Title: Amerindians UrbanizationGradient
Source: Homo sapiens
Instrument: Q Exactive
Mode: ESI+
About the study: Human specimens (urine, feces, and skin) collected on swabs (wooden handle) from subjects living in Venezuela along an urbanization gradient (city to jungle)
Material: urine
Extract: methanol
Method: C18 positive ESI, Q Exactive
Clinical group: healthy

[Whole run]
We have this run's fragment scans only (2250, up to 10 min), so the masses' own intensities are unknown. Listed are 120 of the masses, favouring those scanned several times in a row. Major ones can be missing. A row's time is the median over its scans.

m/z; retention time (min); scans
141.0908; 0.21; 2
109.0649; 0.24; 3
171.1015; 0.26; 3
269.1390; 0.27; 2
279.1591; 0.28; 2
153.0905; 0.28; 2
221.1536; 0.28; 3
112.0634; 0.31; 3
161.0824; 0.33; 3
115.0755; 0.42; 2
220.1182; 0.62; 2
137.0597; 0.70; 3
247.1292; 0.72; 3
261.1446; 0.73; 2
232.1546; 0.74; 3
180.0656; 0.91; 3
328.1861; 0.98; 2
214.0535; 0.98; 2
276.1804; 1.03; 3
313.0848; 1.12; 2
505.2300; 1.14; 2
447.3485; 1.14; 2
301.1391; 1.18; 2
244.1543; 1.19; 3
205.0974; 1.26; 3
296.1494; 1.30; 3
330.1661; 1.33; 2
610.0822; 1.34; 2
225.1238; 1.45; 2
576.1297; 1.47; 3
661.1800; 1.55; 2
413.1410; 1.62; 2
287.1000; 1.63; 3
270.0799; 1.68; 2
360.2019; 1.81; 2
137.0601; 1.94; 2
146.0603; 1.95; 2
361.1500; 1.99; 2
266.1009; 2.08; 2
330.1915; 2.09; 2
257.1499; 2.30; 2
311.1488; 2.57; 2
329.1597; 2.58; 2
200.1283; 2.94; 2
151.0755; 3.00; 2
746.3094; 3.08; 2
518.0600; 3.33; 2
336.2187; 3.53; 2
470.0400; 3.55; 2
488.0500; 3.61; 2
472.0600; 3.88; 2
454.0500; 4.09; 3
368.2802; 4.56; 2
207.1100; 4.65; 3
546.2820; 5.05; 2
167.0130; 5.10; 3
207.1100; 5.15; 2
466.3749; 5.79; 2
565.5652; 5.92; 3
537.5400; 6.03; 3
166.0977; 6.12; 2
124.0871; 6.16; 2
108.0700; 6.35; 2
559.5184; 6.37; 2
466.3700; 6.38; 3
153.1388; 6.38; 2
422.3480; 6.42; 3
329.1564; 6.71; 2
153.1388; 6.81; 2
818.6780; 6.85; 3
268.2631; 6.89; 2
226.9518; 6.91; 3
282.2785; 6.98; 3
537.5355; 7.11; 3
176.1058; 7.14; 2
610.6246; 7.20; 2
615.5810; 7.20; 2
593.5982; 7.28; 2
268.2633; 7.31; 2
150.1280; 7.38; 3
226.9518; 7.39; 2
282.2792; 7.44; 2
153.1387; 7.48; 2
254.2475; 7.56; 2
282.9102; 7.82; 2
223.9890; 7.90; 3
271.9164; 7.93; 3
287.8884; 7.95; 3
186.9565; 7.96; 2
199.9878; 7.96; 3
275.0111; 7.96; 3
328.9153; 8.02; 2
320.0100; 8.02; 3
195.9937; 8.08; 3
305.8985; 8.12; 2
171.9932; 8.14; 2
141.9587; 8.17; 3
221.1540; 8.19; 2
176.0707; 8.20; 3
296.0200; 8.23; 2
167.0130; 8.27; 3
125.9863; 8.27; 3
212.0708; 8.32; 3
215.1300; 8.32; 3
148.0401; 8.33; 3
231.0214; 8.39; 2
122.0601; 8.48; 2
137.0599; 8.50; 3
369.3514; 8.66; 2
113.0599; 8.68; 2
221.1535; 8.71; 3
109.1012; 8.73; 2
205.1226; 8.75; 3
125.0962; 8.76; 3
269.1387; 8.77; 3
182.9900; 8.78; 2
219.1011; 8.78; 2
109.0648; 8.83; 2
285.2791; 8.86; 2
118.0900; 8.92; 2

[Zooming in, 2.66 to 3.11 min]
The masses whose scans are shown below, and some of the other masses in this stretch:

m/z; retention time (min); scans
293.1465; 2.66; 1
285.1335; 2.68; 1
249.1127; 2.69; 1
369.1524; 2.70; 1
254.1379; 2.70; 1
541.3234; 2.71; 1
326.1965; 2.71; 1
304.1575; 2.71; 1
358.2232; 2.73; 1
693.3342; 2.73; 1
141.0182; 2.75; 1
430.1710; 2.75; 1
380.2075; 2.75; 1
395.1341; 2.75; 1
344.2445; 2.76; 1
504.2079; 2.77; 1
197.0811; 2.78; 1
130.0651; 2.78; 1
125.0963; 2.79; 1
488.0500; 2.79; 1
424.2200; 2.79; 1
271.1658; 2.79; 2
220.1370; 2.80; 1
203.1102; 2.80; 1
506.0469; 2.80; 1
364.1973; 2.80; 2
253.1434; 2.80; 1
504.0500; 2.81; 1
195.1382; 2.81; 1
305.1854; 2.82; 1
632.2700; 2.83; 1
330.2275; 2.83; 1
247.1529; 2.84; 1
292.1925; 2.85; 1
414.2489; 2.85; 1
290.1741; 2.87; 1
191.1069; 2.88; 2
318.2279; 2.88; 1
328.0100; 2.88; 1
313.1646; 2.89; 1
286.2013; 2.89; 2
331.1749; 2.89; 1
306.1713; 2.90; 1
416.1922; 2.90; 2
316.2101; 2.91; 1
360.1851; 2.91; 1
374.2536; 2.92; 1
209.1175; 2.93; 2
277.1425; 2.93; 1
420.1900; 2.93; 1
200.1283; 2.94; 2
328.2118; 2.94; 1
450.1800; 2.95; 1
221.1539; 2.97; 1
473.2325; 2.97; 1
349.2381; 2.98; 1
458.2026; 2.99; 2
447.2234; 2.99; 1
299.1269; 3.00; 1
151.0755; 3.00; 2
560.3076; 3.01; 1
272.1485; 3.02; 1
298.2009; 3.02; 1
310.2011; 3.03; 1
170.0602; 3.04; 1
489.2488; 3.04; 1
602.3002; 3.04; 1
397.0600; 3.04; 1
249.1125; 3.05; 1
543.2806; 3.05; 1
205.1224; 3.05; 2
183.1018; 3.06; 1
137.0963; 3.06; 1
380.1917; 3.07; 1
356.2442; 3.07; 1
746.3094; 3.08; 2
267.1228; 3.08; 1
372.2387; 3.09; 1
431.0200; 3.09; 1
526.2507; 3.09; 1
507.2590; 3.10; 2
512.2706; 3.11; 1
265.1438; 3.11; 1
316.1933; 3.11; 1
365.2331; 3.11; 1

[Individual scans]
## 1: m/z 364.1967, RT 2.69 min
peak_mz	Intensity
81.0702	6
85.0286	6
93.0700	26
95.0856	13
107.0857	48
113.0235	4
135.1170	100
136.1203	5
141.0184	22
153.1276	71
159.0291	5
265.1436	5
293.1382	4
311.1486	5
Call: Level 3: related to the [M+NH4]+ ion of 2-(hydroxymethyl)-6-(6-hydroxy-6-methyl-3-propan-2-ylcyclohex-3-en-1-yl)oxyoxane-3,4,5-triol, CC(C)C1=CCC(C)(O)C(OC2OC(CO)C(O)C(O)C2O)C1, with +O -H2 (+13.9793 Da). Ion C16H30NO8+, neutral C16H26O8. Likely change: CH2 oxidized to a carbonyl. The formula is firmer than the structure.
Peaks:
m/z 81.0702 C6H9+
m/z 85.0286 C4H5O2+
m/z 93.0700 C7H9+
m/z 95.0856 C7H11+
m/z 107.0857 C8H11+
m/z 135.1170 C10H15+
m/z 141.0184 C6H5O4+
m/z 153.1276 C10H17O+
m/z 159.0291 C6H7O5+

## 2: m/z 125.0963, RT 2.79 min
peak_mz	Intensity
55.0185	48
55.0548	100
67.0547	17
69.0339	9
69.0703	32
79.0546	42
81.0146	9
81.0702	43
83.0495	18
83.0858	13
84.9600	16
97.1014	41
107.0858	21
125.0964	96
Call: Ion formula C8H13O+; adduct and structure open. Estimated probability 1.00.
Peaks:
m/z 55.0185 C3H3O+ loss of C5H10
m/z 55.0548 C4H7+ loss of C4H6O
m/z 67.0547 C5H7+ loss of C3H6O
m/z 69.0339 C4H5O+ loss of C4H8
m/z 69.0703 C5H9+ loss of C3H4O
m/z 79.0546 C6H7+ loss of C2H6O
m/z 81.0702 C6H9+ loss of C2H4O
m/z 83.0495 C5H7O+ loss of C3H6
m/z 83.0858 C6H11+ loss of C2H2O
m/z 97.1014 C7H13+ loss of CO
m/z 107.0858 C8H11+ loss of H2O
m/z 125.0964 C8H13O+ (precursor)

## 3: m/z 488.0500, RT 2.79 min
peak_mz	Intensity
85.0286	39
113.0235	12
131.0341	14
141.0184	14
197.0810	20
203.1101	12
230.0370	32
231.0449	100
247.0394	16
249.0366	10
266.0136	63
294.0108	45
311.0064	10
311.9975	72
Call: C20H20Cl2NO9+; most likely C20H19Cl2NO9 as [M+H]+. No structure assigned. Estimated probability 0.93.
Peaks:
m/z 85.0286 C4H5O2+
m/z 113.0235 C5H5O3+
m/z 131.0341 C5H7O4+
m/z 141.0184 C6H5O4+
m/z 197.0810 C10H13O4+
m/z 230.0370 C13H9ClNO+
m/z 249.0366 C6H14ClO8+
m/z 266.0136 C13H10Cl2NO+
m/z 311.9975 C17H8Cl2NO+

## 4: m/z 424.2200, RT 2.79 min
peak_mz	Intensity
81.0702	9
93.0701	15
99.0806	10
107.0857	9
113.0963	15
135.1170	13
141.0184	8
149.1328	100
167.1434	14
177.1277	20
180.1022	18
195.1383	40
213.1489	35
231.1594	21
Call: C18H34NO10+; most likely C18H30O10 as [M+NH4]+. No structure assigned. Estimated probability 1.00.
Peaks:
m/z 81.0702 C6H9+
m/z 93.0701 C7H9+
m/z 99.0806 C6H11O+
m/z 107.0857 C8H11+
m/z 113.0963 C7H13O+
m/z 135.1170 C10H15+
m/z 141.0184 C6H5O4+
m/z 149.1328 C11H17+
m/z 167.1434 C11H19O+
m/z 177.1277 C12H17O+
m/z 180.1022 C10H14NO2+
m/z 195.1383 C12H19O2+
m/z 213.1489 C12H21O3+
m/z 231.1594 C12H23O4+

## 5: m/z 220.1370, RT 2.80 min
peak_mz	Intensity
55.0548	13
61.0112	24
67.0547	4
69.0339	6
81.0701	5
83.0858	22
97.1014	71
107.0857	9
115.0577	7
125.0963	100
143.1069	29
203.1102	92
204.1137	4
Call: Ion formula C10H22NO2S+; adduct and structure open. Estimated probability 0.96.
Peaks:
m/z 55.0548 C4H7+
m/z 61.0112 C2H5S+
m/z 67.0547 C5H7+
m/z 69.0339 C4H5O+
m/z 81.0701 C6H9+
m/z 83.0858 C6H11+
m/z 97.1014 C7H13+
m/z 107.0857 C8H11+
m/z 115.0577 C6H11S+
m/z 125.0963 C8H13O+
m/z 143.1069 C8H15O2+ loss of C2H7NS
m/z 203.1102 C10H19O2S+ loss of NH3

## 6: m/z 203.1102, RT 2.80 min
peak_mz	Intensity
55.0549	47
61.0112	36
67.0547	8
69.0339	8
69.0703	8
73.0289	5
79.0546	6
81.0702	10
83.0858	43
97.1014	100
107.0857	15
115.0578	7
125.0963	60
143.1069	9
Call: Ion formula C10H19O2S+; adduct and structure open. Estimated probability 0.98.
Peaks:
m/z 55.0549 C4H7+
m/z 61.0112 C2H5S+
m/z 67.0547 C5H7+
m/z 69.0339 C4H5O+
m/z 69.0703 C5H9+
m/z 73.0289 C3H5O2+
m/z 79.0546 C6H7+
m/z 81.0702 C6H9+
m/z 83.0858 C6H11+
m/z 97.1014 C7H13+
m/z 107.0857 C8H11+
m/z 115.0578 C6H11S+ loss of C4H8O2
m/z 125.0963 C8H13O+ loss of C2H6OS
m/z 143.1069 C8H15O2+ loss of C2H4S

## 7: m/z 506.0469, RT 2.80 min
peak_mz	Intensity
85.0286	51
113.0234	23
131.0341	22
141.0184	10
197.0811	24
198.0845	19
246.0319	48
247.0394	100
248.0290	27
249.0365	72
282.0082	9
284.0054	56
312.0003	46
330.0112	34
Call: Fragments with one fitting formula: 113.0234 C5H5O3+, 85.0286 C4H5O2+. No formula scored well. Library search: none.

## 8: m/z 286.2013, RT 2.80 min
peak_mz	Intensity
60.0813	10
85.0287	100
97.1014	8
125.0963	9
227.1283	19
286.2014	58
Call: Ion formula C15H28NO4+; adduct and structure open. Estimated probability 1.00. Likely class: Fatty Acyls.
Peaks:
m/z 60.0813 C3H10N+
m/z 85.0287 C4H5O2+
m/z 97.1014 C7H13+
m/z 125.0963 C8H13O+
m/z 227.1283 C12H19O4+ loss of C3H9N
m/z 286.2014 C15H28NO4+ (precursor)

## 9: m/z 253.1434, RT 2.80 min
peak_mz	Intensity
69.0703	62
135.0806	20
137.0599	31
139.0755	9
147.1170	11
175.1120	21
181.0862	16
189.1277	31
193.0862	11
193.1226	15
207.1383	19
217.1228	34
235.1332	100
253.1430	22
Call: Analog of 9a-hydroxy-3,4a,5-trimethyl-5,6,7,8,8a,9-hexahydro-4H-benzo[f][1]benzofuran-2-one (CC1=C2CC3(C)C(C)CCCC3CC2(O)OC1=O); mass difference +1.9793, +O -CH2. That gives C14H20O4 ([M+H]+). The link is tentative.
Peaks:
m/z 69.0703 C5H9+
m/z 135.0806 C9H11O+
m/z 137.0599 C8H9O2+
m/z 139.0755 C8H11O2+
m/z 147.1170 C11H15+
m/z 189.1277 C13H17O+ loss of CH2O2 + H2O
m/z 193.0862 C11H13O3+ loss of C3H8O
m/z 207.1383 C13H19O2+ loss of CH2O2
m/z 217.1228 C14H17O2+ loss of 2 H2O
m/z 235.1332 C14H19O3+ loss of H2O
m/z 253.1430 C14H21O4+ (precursor)

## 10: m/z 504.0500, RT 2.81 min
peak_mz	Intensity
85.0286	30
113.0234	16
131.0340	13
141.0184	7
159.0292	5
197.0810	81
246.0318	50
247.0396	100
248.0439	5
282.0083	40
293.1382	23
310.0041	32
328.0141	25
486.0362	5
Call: Fragments with one fitting formula: 113.0234 C5H5O3+, 85.0286 C4H5O2+. No formula scored well. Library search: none.

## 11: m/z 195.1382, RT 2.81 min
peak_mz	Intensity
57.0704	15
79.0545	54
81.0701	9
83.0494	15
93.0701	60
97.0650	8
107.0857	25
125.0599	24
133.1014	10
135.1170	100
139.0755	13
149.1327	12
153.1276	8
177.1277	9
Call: Ion formula C12H19O2+; adduct and structure open. Estimated probability 1.00.
Peaks:
m/z 57.0704 C4H9+
m/z 79.0545 C6H7+
m/z 81.0701 C6H9+
m/z 83.0494 C5H7O+
m/z 93.0701 C7H9+
m/z 97.0650 C6H9O+ loss of C6H10O
m/z 107.0857 C8H11+ loss of C4H8O2
m/z 125.0599 C7H9O2+ loss of C5H10
m/z 133.1014 C10H13+ loss of C2H6O2
m/z 135.1170 C10H15+ loss of C2H4O2
m/z 139.0755 C8H11O2+ loss of C4H8
m/z 149.1327 C11H17+ loss of CH2O2
m/z 153.1276 C10H17O+ loss of C2H2O
m/z 177.1277 C12H17O+ loss of H2O

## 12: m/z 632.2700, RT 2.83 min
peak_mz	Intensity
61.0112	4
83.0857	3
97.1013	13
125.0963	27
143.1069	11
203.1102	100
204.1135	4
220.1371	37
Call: Fragments with one fitting formula: 143.1069 C8H15O2+, 125.0963 C8H13O+, 97.1013 C7H13+. No formula scored well. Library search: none.

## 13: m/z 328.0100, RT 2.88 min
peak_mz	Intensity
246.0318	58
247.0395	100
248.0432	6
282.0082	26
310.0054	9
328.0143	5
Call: Ranked ion formulas (unconfirmed): C16H10NO3S2+ 0.13. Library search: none.

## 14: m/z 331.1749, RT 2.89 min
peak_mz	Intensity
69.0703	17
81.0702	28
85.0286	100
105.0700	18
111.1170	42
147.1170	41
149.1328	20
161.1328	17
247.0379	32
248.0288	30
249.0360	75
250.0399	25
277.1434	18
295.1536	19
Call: Tentative composition C16H27O7+. Estimated probability 0.84.
Peaks:
m/z 69.0703 C5H9+
m/z 81.0702 C6H9+
m/z 85.0286 C4H5O2+
m/z 105.0700 C8H9+
m/z 111.1170 C8H15+
m/z 147.1170 C11H15+
m/z 149.1328 C11H17+
m/z 161.1328 C12H17+
m/z 277.1434 C16H21O4+ loss of 3 H2O
m/z 295.1536 C16H23O5+ loss of 2 H2O
Structure candidates for C16H26O7 [M+H]+, most likely first:
0.25 Picrocrocin, CC1=C(C=O)C(C)(C)CC(OC2OC(CO)C(O)C(O)C2O)C1
0.75 something else

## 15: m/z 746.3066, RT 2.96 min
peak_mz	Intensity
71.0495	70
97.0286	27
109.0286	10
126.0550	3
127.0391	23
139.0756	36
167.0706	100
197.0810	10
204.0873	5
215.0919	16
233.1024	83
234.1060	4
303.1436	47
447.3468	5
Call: Fragments with one fitting formula: 109.0286 C6H5O2+, 97.0286 C5H5O2+, 71.0495 C4H7O+. No formula scored well. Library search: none.

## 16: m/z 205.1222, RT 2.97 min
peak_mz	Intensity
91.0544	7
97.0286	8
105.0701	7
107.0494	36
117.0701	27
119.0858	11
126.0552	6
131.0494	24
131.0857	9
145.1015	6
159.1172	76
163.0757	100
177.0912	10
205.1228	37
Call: Ion formula C13H17O2+; adduct and structure open. Estimated probability 0.99.
Peaks:
m/z 91.0544 C7H7+
m/z 97.0286 C5H5O2+
m/z 105.0701 C8H9+
m/z 107.0494 C7H7O+ loss of C6H10O
m/z 117.0701 C9H9+ loss of C4H8O2
m/z 119.0858 C9H11+ loss of C4H6O2
m/z 131.0494 C9H7O+ loss of C4H10O
m/z 131.0857 C10H11+ loss of C3H6O2
m/z 145.1015 C11H13+ loss of C2H4O2
m/z 159.1172 C12H15+ loss of CH2O2
m/z 163.0757 C10H11O2+ loss of C3H6
m/z 177.0912 C11H13O2+ loss of C2H4
m/z 205.1228 C13H17O2+ (precursor)

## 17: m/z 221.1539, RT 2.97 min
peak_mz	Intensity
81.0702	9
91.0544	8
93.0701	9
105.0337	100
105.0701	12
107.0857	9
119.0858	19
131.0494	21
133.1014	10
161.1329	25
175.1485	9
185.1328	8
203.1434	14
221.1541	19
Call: Ion formula C14H21O2+; adduct and structure open. Estimated probability 1.00.
Peaks:
m/z 81.0702 C6H9+
m/z 91.0544 C7H7+
m/z 93.0701 C7H9+
m/z 105.0337 C7H5O+
m/z 105.0701 C8H9+
m/z 107.0857 C8H11+
m/z 119.0858 C9H11+
m/z 133.1014 C10H13+ loss of C4H8O2
m/z 161.1329 C12H17+ loss of C2H4O2
m/z 175.1485 C13H19+ loss of CH2O2
m/z 185.1328 C14H17+ loss of 2 H2O
m/z 203.1434 C14H19O+ loss of H2O
m/z 221.1541 C14H21O2+ (precursor)

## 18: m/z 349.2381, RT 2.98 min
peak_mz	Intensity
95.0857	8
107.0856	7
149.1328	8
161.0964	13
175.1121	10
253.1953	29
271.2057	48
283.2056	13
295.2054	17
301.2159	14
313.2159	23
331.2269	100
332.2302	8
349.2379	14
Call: Ion formula C21H33O4+; adduct and structure open. Estimated probability 1.00.
Peaks:
m/z 95.0857 C7H11+
m/z 107.0856 C8H11+
m/z 149.1328 C11H17+
m/z 161.0964 C11H13O+
m/z 175.1121 C12H15O+
m/z 253.1953 C19H25+
m/z 271.2057 C19H27O+ loss of C2H6O3
m/z 283.2056 C20H27O+
m/z 295.2054 C21H27O+ loss of 3 H2O
m/z 301.2159 C20H29O2+ loss of CH4O2
m/z 313.2159 C21H29O2+ loss of 2 H2O
m/z 331.2269 C21H31O3+ loss of H2O
m/z 349.2379 C21H33O4+ (precursor)

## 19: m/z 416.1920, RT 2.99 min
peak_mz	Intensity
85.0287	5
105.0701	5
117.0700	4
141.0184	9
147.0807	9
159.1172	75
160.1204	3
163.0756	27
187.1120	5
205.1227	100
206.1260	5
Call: C19H30NO9+; most likely C19H26O9 as [M+NH4]+. No structure assigned. Estimated probability 1.00.
Peaks:
m/z 85.0287 C4H5O2+
m/z 105.0701 C8H9+
m/z 117.0700 C9H9+
m/z 141.0184 C6H5O4+
m/z 147.0807 C10H11O+
m/z 159.1172 C12H15+
m/z 163.0756 C10H11O2+
m/z 187.1120 C13H15O+
m/z 205.1227 C13H17O2+

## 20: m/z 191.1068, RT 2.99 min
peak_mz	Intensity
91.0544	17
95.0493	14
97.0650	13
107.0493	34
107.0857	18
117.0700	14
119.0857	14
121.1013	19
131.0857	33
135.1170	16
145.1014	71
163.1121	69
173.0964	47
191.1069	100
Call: Ion formula C12H15O2+; adduct and structure open. Estimated probability 1.00.
Peaks:
m/z 91.0544 C7H7+
m/z 95.0493 C6H7O+ loss of C6H8O
m/z 97.0650 C6H9O+ loss of C6H6O
m/z 107.0493 C7H7O+ loss of C5H8O
m/z 107.0857 C8H11+ loss of C4H4O2
m/z 117.0700 C9H9+ loss of C3H6O2
m/z 119.0857 C9H11+ loss of C3H4O2
m/z 121.1013 C9H13+ loss of C3H2O2
m/z 131.0857 C10H11+ loss of C2H4O2
m/z 135.1170 C10H15+ loss of C2O2
m/z 145.1014 C11H13+ loss of CH2O2
m/z 163.1121 C11H15O+ loss of CO
m/z 173.0964 C12H13O+ loss of H2O
m/z 191.1069 C12H15O2+ (precursor)

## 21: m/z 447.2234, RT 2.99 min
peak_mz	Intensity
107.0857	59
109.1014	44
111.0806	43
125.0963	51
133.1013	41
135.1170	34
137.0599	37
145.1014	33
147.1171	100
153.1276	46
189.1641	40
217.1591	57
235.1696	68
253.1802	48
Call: Ion formula C21H35O10+; adduct and structure open. Estimated probability 0.98.
Peaks:
m/z 107.0857 C8H11+
m/z 109.1014 C8H13+
m/z 111.0806 C7H11O+
m/z 125.0963 C8H13O+
m/z 133.1013 C10H13+
m/z 135.1170 C10H15+
m/z 137.0599 C8H9O2+
m/z 145.1014 C11H13+
m/z 147.1171 C11H15+
m/z 153.1276 C10H17O+
m/z 189.1641 C14H21+
m/z 217.1591 C15H21O+
m/z 235.1696 C15H23O2+
m/z 253.1802 C15H25O3+

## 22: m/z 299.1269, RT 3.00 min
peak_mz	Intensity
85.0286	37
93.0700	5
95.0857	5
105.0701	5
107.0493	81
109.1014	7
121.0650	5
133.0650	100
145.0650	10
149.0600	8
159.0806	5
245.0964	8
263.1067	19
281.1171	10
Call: Level 3: C18H18O4 | [M+H]+ | Enterolactone or isomer | O=C1OCC(Cc2cccc(O)c2)C1Cc1cccc(O)c1.
Peaks:
m/z 105.0701 C8H9+
m/z 107.0493 C7H7O+
m/z 121.0650 C8H9O+
m/z 133.0650 C9H9O+
m/z 145.0650 C10H9O+
m/z 149.0600 C9H9O2+
m/z 159.0806 C11H11O+
m/z 245.0964 C18H13O+ loss of 3 H2O
m/z 263.1067 C18H15O2+ loss of 2 H2O
m/z 281.1171 C18H17O3+ loss of H2O

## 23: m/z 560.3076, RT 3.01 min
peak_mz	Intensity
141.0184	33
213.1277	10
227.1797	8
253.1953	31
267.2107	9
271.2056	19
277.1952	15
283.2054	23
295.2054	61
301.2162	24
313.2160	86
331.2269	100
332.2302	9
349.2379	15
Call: C27H46NO11+; most likely C27H42O11 as [M+NH4]+. No structure assigned. Estimated probability 0.92.
Peaks:
m/z 141.0184 C6H5O4+
m/z 213.1277 C15H17O+
m/z 227.1797 C17H23+
m/z 253.1953 C19H25+
m/z 267.2107 C20H27+
m/z 271.2056 C19H27O+
m/z 277.1952 C21H25+
m/z 283.2054 C20H27O+
m/z 295.2054 C21H27O+
m/z 301.2162 C20H29O2+
m/z 331.2269 C21H31O3+
m/z 349.2379 C21H33O4+
Structure candidates for C27H42O11 [M+NH4]+, most likely first:
0.12 CC12CCC(OC3OC(C(=O)O)C(O)C(O)C3O)CC1CCC1C2C(O)CC2(C)C1CCC2(O)C(=O)CO
0.09 Cortolone-3-glucuronide, CC12CC(OC3OC(C(=O)O)C(O)C(O)C3O)CCC1CCC1C2C(=O)CC2(C)C1CCC2(O)C(O)CO
0.79 something else

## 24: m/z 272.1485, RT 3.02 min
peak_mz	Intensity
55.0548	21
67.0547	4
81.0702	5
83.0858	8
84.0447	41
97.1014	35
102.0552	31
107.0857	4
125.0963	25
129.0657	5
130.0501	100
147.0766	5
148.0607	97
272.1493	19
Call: Level 3: related to the [M+H-H2O]+ ion of 3-hydroxylauroyl glutamic acid, CCCCCCCCCC(O)CC(=O)NC(CCC(=O)O)C(=O)O, with -C4H8 (-56.0626 Da). That gives C13H22NO5+. Treat the relationship as a lead only.
Peaks:
m/z 55.0548 C4H7+
m/z 67.0547 C5H7+
m/z 81.0702 C6H9+
m/z 83.0858 C6H11+
m/z 84.0447 C4H6NO+
m/z 97.1014 C7H13+
m/z 102.0552 C4H8NO2+
m/z 107.0857 C8H11+
m/z 125.0963 C8H13O+
m/z 130.0501 C5H8NO3+
m/z 148.0607 C5H10NO4+
m/z 272.1493 C13H22NO5+ (precursor)

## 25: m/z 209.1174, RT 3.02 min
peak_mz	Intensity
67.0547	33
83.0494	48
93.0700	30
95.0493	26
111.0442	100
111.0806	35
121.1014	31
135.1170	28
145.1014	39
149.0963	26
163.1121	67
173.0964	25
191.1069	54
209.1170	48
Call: Ion formula C12H17O3+; adduct and structure open. Estimated probability 1.00.
Peaks:
m/z 67.0547 C5H7+
m/z 83.0494 C5H7O+
m/z 93.0700 C7H9+
m/z 95.0493 C6H7O+
m/z 111.0442 C6H7O2+ loss of C6H10O
m/z 111.0806 C7H11O+ loss of C5H6O2
m/z 121.1014 C9H13+ loss of C3H4O3
m/z 135.1170 C10H15+ loss of C2H2O3
m/z 145.1014 C11H13+ loss of CH2O2 + H2O
m/z 149.0963 C10H13O+ loss of C2H4O2
m/z 163.1121 C11H15O+ loss of CH2O2
m/z 173.0964 C12H13O+ loss of 2 H2O
m/z 191.1069 C12H15O2+ loss of H2O
m/z 209.1170 C12H17O3+ (precursor)

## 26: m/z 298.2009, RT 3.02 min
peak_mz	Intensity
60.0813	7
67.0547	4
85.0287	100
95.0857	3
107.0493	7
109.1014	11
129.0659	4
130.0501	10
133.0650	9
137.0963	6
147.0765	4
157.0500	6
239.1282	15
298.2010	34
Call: Lipid: CAR 9:2 (C16H27NO4, [M+H]+).
Peaks:
m/z 60.0813 C3H10N+
m/z 85.0287 C4H5O2+
m/z 107.0493 C7H7O+
m/z 109.1014 C8H13+
m/z 130.0501 C5H8NO3+
m/z 133.0650 C9H9O+
m/z 137.0963 C9H13O+
m/z 157.0500 C7H9O4+
m/z 239.1282 C13H19O4+ loss of C3H9N
m/z 298.2010 C16H28NO4+ (precursor)

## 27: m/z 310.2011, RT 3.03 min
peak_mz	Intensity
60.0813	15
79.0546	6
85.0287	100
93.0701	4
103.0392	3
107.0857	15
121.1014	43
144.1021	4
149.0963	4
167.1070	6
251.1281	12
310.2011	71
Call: acylcarnitine; CAR 10:3; C17H27NO4; [M+H]+. The chain is known only by its carbons and double bonds.
Peaks:
m/z 60.0813 C3H10N+
m/z 79.0546 C6H7+
m/z 85.0287 C4H5O2+
m/z 107.0857 C8H11+
m/z 121.1014 C9H13+
m/z 167.1070 C10H15O2+
m/z 251.1281 C14H19O4+ loss of C3H9N
m/z 310.2011 C17H28NO4+ (precursor)

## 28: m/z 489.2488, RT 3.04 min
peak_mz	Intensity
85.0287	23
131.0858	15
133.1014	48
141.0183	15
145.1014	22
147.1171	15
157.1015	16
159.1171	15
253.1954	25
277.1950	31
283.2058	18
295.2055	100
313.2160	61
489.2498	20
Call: Ion formula C27H37O8+; adduct and structure open. Estimated probability 0.99. Likely class: Steroids and steroid derivatives.
Peaks:
m/z 85.0287 C4H5O2+
m/z 131.0858 C10H11+
m/z 133.1014 C10H13+
m/z 141.0183 C6H5O4+
m/z 145.1014 C11H13+
m/z 147.1171 C11H15+
m/z 157.1015 C12H13+
m/z 159.1171 C12H15+
m/z 253.1954 C19H25+
m/z 277.1950 C21H25+
m/z 283.2058 C20H27O+
m/z 295.2055 C21H27O+
m/z 313.2160 C21H29O2+
m/z 489.2498 C27H37O8+ (precursor)

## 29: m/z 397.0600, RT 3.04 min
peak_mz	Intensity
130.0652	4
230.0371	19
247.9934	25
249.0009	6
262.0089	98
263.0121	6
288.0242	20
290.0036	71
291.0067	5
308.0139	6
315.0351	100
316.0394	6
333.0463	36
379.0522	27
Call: Ranked ion formulas (unconfirmed): C18H13N4O5S+ 0.34. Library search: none.

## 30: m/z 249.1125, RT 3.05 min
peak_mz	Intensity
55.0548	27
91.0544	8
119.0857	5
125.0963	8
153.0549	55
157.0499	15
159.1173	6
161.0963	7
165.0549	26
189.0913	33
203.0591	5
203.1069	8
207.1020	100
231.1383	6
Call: Ion formula C14H17O4+; adduct and structure open. Estimated probability 1.00.
Peaks:
m/z 55.0548 C4H7+
m/z 91.0544 C7H7+
m/z 119.0857 C9H11+
m/z 125.0963 C8H13O+
m/z 153.0549 C8H9O3+ loss of C6H8O
m/z 157.0499 C7H9O4+ loss of C7H8
m/z 159.1173 C12H15+ loss of C2H2O4
m/z 161.0963 C11H13O+ loss of C3H4O3
m/z 165.0549 C9H9O3+ loss of C5H8O
m/z 189.0913 C12H13O2+ loss of C2H4O2
m/z 203.1069 C13H15O2+ loss of CH2O2
m/z 207.1020 C12H15O3+ loss of C2H2O

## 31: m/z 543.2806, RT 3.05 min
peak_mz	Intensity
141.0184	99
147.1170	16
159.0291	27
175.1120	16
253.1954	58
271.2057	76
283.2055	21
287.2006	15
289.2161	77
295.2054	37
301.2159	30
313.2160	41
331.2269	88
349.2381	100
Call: Elutes with scan 23, and the two masses fit one molecule, C27H42O11, as [M+NH4]+ there and [M+H]+ here. The ion is then C27H43O11+.
Peaks:
m/z 141.0184 C6H5O4+
m/z 147.1170 C11H15+
m/z 159.0291 C6H7O5+
m/z 175.1120 C12H15O+
m/z 253.1954 C19H25+
m/z 271.2057 C19H27O+
m/z 283.2055 C20H27O+
m/z 287.2006 C19H27O2+
m/z 289.2161 C19H29O2+
m/z 295.2054 C21H27O+
m/z 301.2159 C20H29O2+
m/z 313.2160 C21H29O2+
m/z 331.2269 C21H31O3+
m/z 349.2381 C21H33O4+
Structure candidates for C27H42O11 [M+H]+, most likely first:
0.16 CC12CCC(OC3OC(C(=O)O)C(O)C(O)C3O)CC1CCC1C2C(=O)CC2(C)C1CCC2(O)C(O)CO
0.07 Cortolone-3-glucuronide, CC12CC(OC3OC(C(=O)O)C(O)C(O)C3O)CCC1CCC1C2C(=O)CC2(C)C1CCC2(O)C(O)CO
0.04 CC12CCC(O)CC1CCC1C2C(O)CC2(C)C1CCC2(O)C(=O)COC1OC(C(=O)O)C(O)C(O)C1O
0.73 something else

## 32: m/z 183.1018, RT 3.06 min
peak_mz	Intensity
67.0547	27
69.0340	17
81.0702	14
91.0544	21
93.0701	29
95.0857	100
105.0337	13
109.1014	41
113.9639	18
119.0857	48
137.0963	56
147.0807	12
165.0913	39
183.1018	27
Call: Ion formula C10H15O3+; adduct and structure open. Estimated probability 1.00.
Peaks:
m/z 67.0547 C5H7+
m/z 69.0340 C4H5O+
m/z 81.0702 C6H9+
m/z 91.0544 C7H7+ loss of C3H8O3
m/z 93.0701 C7H9+ loss of C3H6O3
m/z 95.0857 C7H11+ loss of C3H4O3
m/z 105.0337 C7H5O+
m/z 109.1014 C8H13+ loss of C2H2O3
m/z 119.0857 C9H11+ loss of CH2O2 + H2O
m/z 137.0963 C9H13O+ loss of CH2O2
m/z 147.0807 C10H11O+ loss of 2 H2O
m/z 165.0913 C10H13O2+ loss of H2O
m/z 183.1018 C10H15O3+ (precursor)

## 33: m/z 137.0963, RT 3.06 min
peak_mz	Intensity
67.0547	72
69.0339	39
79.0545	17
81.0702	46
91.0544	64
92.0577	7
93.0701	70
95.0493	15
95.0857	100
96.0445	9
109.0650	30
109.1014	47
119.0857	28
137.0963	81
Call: Ion formula C9H13O+; adduct and structure open. Estimated probability 1.00.
Peaks:
m/z 67.0547 C5H7+ loss of C4H6O
m/z 69.0339 C4H5O+ loss of C5H8
m/z 79.0545 C6H7+ loss of C3H6O
m/z 81.0702 C6H9+ loss of C3H4O
m/z 91.0544 C7H7+ loss of C2H6O
m/z 93.0701 C7H9+ loss of C2H4O
m/z 95.0493 C6H7O+ loss of C3H6
m/z 95.0857 C7H11+ loss of C2H2O
m/z 109.0650 C7H9O+ loss of C2H4
m/z 109.1014 C8H13+ loss of CO
m/z 119.0857 C9H11+ loss of H2O
m/z 137.0963 C9H13O+ (precursor)

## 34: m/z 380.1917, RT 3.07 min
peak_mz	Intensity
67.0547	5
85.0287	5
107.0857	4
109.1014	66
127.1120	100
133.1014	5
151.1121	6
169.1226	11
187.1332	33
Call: C16H30NO9+; most likely C16H26O9 as [M+NH4]+. No structure assigned. Estimated probability 0.98.
Peaks:
m/z 67.0547 C5H7+
m/z 85.0287 C4H5O2+
m/z 109.1014 C8H13+
m/z 127.1120 C8H15O+
m/z 133.1014 C10H13+
m/z 151.1121 C10H15O+
m/z 169.1226 C10H17O2+
m/z 187.1332 C10H19O3+

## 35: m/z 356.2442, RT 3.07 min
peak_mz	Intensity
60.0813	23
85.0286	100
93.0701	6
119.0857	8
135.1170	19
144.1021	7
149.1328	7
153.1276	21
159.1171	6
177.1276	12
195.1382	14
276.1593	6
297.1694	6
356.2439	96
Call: Level 3: CAR 12:2;O | C19H33NO5 | [M+H]+. Only the carbons, unsaturation and extra oxygens of the chain are known.
Peaks:
m/z 60.0813 C3H10N+
m/z 85.0286 C4H5O2+
m/z 93.0701 C7H9+
m/z 119.0857 C9H11+
m/z 135.1170 C10H15+
m/z 144.1021 C7H14NO2+
m/z 149.1328 C11H17+
m/z 153.1276 C10H17O+
m/z 159.1171 C12H15+
m/z 177.1276 C12H17O+
m/z 195.1382 C12H19O2+
m/z 276.1593 C16H22NO3+
m/z 297.1694 C16H25O5+ loss of C3H9N
m/z 356.2439 C19H34NO5+ (precursor)

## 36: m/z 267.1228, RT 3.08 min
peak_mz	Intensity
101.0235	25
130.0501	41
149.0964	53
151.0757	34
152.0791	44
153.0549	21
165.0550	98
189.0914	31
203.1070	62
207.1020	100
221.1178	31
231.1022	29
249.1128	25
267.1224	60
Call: Tentative composition C14H19O5+. Estimated probability 0.79.
Peaks:
m/z 101.0235 C4H5O3+
m/z 149.0964 C10H13O+
m/z 151.0757 C9H11O2+
m/z 153.0549 C8H9O3+
m/z 165.0550 C9H9O3+
m/z 189.0914 C12H13O2+ loss of C2H6O3
m/z 203.1070 C13H15O2+ loss of CH2O2 + H2O
m/z 207.1020 C12H15O3+ loss of C2H4O2
m/z 221.1178 C13H17O3+ loss of CH2O2
m/z 231.1022 C14H15O3+ loss of 2 H2O
m/z 249.1128 C14H17O4+ loss of H2O
m/z 267.1224 C14H19O5+ (precursor)

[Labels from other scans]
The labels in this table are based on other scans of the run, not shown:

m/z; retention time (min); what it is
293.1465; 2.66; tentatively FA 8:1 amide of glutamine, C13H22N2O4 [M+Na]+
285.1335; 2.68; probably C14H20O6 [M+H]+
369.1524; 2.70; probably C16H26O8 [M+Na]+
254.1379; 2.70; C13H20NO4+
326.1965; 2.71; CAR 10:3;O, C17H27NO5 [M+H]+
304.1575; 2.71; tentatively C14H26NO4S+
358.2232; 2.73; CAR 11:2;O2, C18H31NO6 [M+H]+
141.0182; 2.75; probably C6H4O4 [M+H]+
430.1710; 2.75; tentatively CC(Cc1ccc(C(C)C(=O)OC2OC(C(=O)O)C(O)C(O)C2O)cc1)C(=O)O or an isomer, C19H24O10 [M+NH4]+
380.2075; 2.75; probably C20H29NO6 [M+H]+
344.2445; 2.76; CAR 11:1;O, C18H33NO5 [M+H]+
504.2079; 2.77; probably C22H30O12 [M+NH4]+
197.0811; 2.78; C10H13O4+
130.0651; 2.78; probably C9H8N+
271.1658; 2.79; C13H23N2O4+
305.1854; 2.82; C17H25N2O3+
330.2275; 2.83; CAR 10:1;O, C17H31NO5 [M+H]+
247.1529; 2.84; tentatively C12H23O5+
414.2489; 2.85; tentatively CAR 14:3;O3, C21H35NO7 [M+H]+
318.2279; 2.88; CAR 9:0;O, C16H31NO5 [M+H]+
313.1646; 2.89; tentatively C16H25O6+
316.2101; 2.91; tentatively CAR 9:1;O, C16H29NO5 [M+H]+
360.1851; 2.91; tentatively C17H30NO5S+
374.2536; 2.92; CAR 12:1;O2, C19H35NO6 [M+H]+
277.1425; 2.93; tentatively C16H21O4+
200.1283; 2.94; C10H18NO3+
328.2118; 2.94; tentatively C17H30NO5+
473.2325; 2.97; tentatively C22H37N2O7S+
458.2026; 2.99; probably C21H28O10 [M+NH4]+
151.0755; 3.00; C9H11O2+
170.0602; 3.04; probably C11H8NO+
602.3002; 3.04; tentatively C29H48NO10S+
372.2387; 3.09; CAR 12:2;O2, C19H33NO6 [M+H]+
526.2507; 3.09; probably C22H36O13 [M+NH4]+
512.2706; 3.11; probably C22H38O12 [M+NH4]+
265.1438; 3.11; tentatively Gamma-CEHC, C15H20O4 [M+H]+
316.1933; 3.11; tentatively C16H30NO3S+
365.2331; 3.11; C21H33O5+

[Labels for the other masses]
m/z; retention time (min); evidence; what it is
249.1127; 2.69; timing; probably [M+H-2H2O]+ of the molecule that gives 285.1335 (C14H20O6)
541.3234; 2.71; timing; probably [2M+H]+ of the molecule that gives 293.1465 (tentatively FA 8:1 amide of glutamine)
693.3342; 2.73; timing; probably [2M+H]+ of the molecule that gives 364.1973 (C16H26O8)
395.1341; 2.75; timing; probably [M+H-H2O]+ of the molecule that gives 430.1710 (C19H24O10)
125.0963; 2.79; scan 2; C8H13O+
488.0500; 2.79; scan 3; probably C20H19Cl2NO9 [M+H]+
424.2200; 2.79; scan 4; probably C18H30O10 [M+NH4]+
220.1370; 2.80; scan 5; C10H22NO2S+
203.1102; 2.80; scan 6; C10H19O2S+
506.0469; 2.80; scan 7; unknown
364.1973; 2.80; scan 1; probably C16H26O8 [M+NH4]+
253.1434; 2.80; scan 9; probably C14H20O4 [M+H]+
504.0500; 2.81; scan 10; unknown
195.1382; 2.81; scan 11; C12H19O2+
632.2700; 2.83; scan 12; unknown
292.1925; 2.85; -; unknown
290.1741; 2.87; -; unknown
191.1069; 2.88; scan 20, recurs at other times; C12H15O2+ (perhaps background, or a peak's tail)
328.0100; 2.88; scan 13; unknown
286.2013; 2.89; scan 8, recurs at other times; C15H28NO4+ (perhaps background, or a peak's tail)
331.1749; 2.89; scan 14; tentatively C16H27O7+
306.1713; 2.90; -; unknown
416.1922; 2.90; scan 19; probably C19H26O9 [M+NH4]+
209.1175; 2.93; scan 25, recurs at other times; C12H17O3+ (perhaps background, or a peak's tail)
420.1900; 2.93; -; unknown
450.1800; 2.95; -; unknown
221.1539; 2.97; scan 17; C14H21O2+
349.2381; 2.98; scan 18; C21H33O4+
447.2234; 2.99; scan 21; C21H35O10+
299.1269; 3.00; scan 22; tentatively Enterolactone or an isomer, C18H18O4 [M+H]+
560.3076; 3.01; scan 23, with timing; probably [M+NH4]+ of the molecule that gives 543.2806 (C27H42O11)
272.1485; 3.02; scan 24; C13H22NO5+
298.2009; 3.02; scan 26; CAR 9:2, C16H27NO4 [M+H]+
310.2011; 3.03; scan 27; CAR 10:3, C17H27NO4 [M+H]+
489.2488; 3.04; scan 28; C27H37O8+
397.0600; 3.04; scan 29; unknown
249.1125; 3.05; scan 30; C14H17O4+
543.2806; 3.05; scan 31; probably C27H42O11 [M+H]+
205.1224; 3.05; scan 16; C13H17O2+
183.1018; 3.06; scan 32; C10H15O3+
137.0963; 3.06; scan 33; C9H13O+
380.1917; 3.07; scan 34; probably C16H26O9 [M+NH4]+
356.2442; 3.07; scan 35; CAR 12:2;O, C19H33NO5 [M+H]+
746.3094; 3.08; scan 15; unknown
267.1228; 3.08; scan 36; tentatively C14H19O5+
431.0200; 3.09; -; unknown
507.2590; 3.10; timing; probably [M+H-2H2O]+ of the molecule that gives 543.2806 (C27H42O11)

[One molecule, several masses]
- At 2.66 min, 2 masses probably come from one molecule, tentatively FA 8:1 amide of glutamine (C13H22N2O4): 293.1465 [M+Na]+ and 541.3234 [2M+H]+.
- At 2.68 min, 2 masses probably come from one molecule, C14H20O6: 285.1335 [M+H]+ and 249.1127 [M+H-2H2O]+.
- At 2.75 min, 2 masses probably come from one molecule, tentatively CC(Cc1ccc(C(C)C(=O)OC2OC(C(=O)O)C(O)C(O)C2O)cc1)C(=O)O or an isomer (C19H24O10): 430.1710 [M+NH4]+ and 395.1341 [M+H-H2O]+.
- At 2.80 min, 2 masses probably come from one molecule, C16H26O8: 364.1973 [M+NH4]+ and 693.3342 [2M+H]+.
- At 3.05 min, 3 masses probably come from one molecule, C27H42O11: 543.2806 [M+H]+, 560.3076 [M+NH4]+ and 507.2590 [M+H-2H2O]+.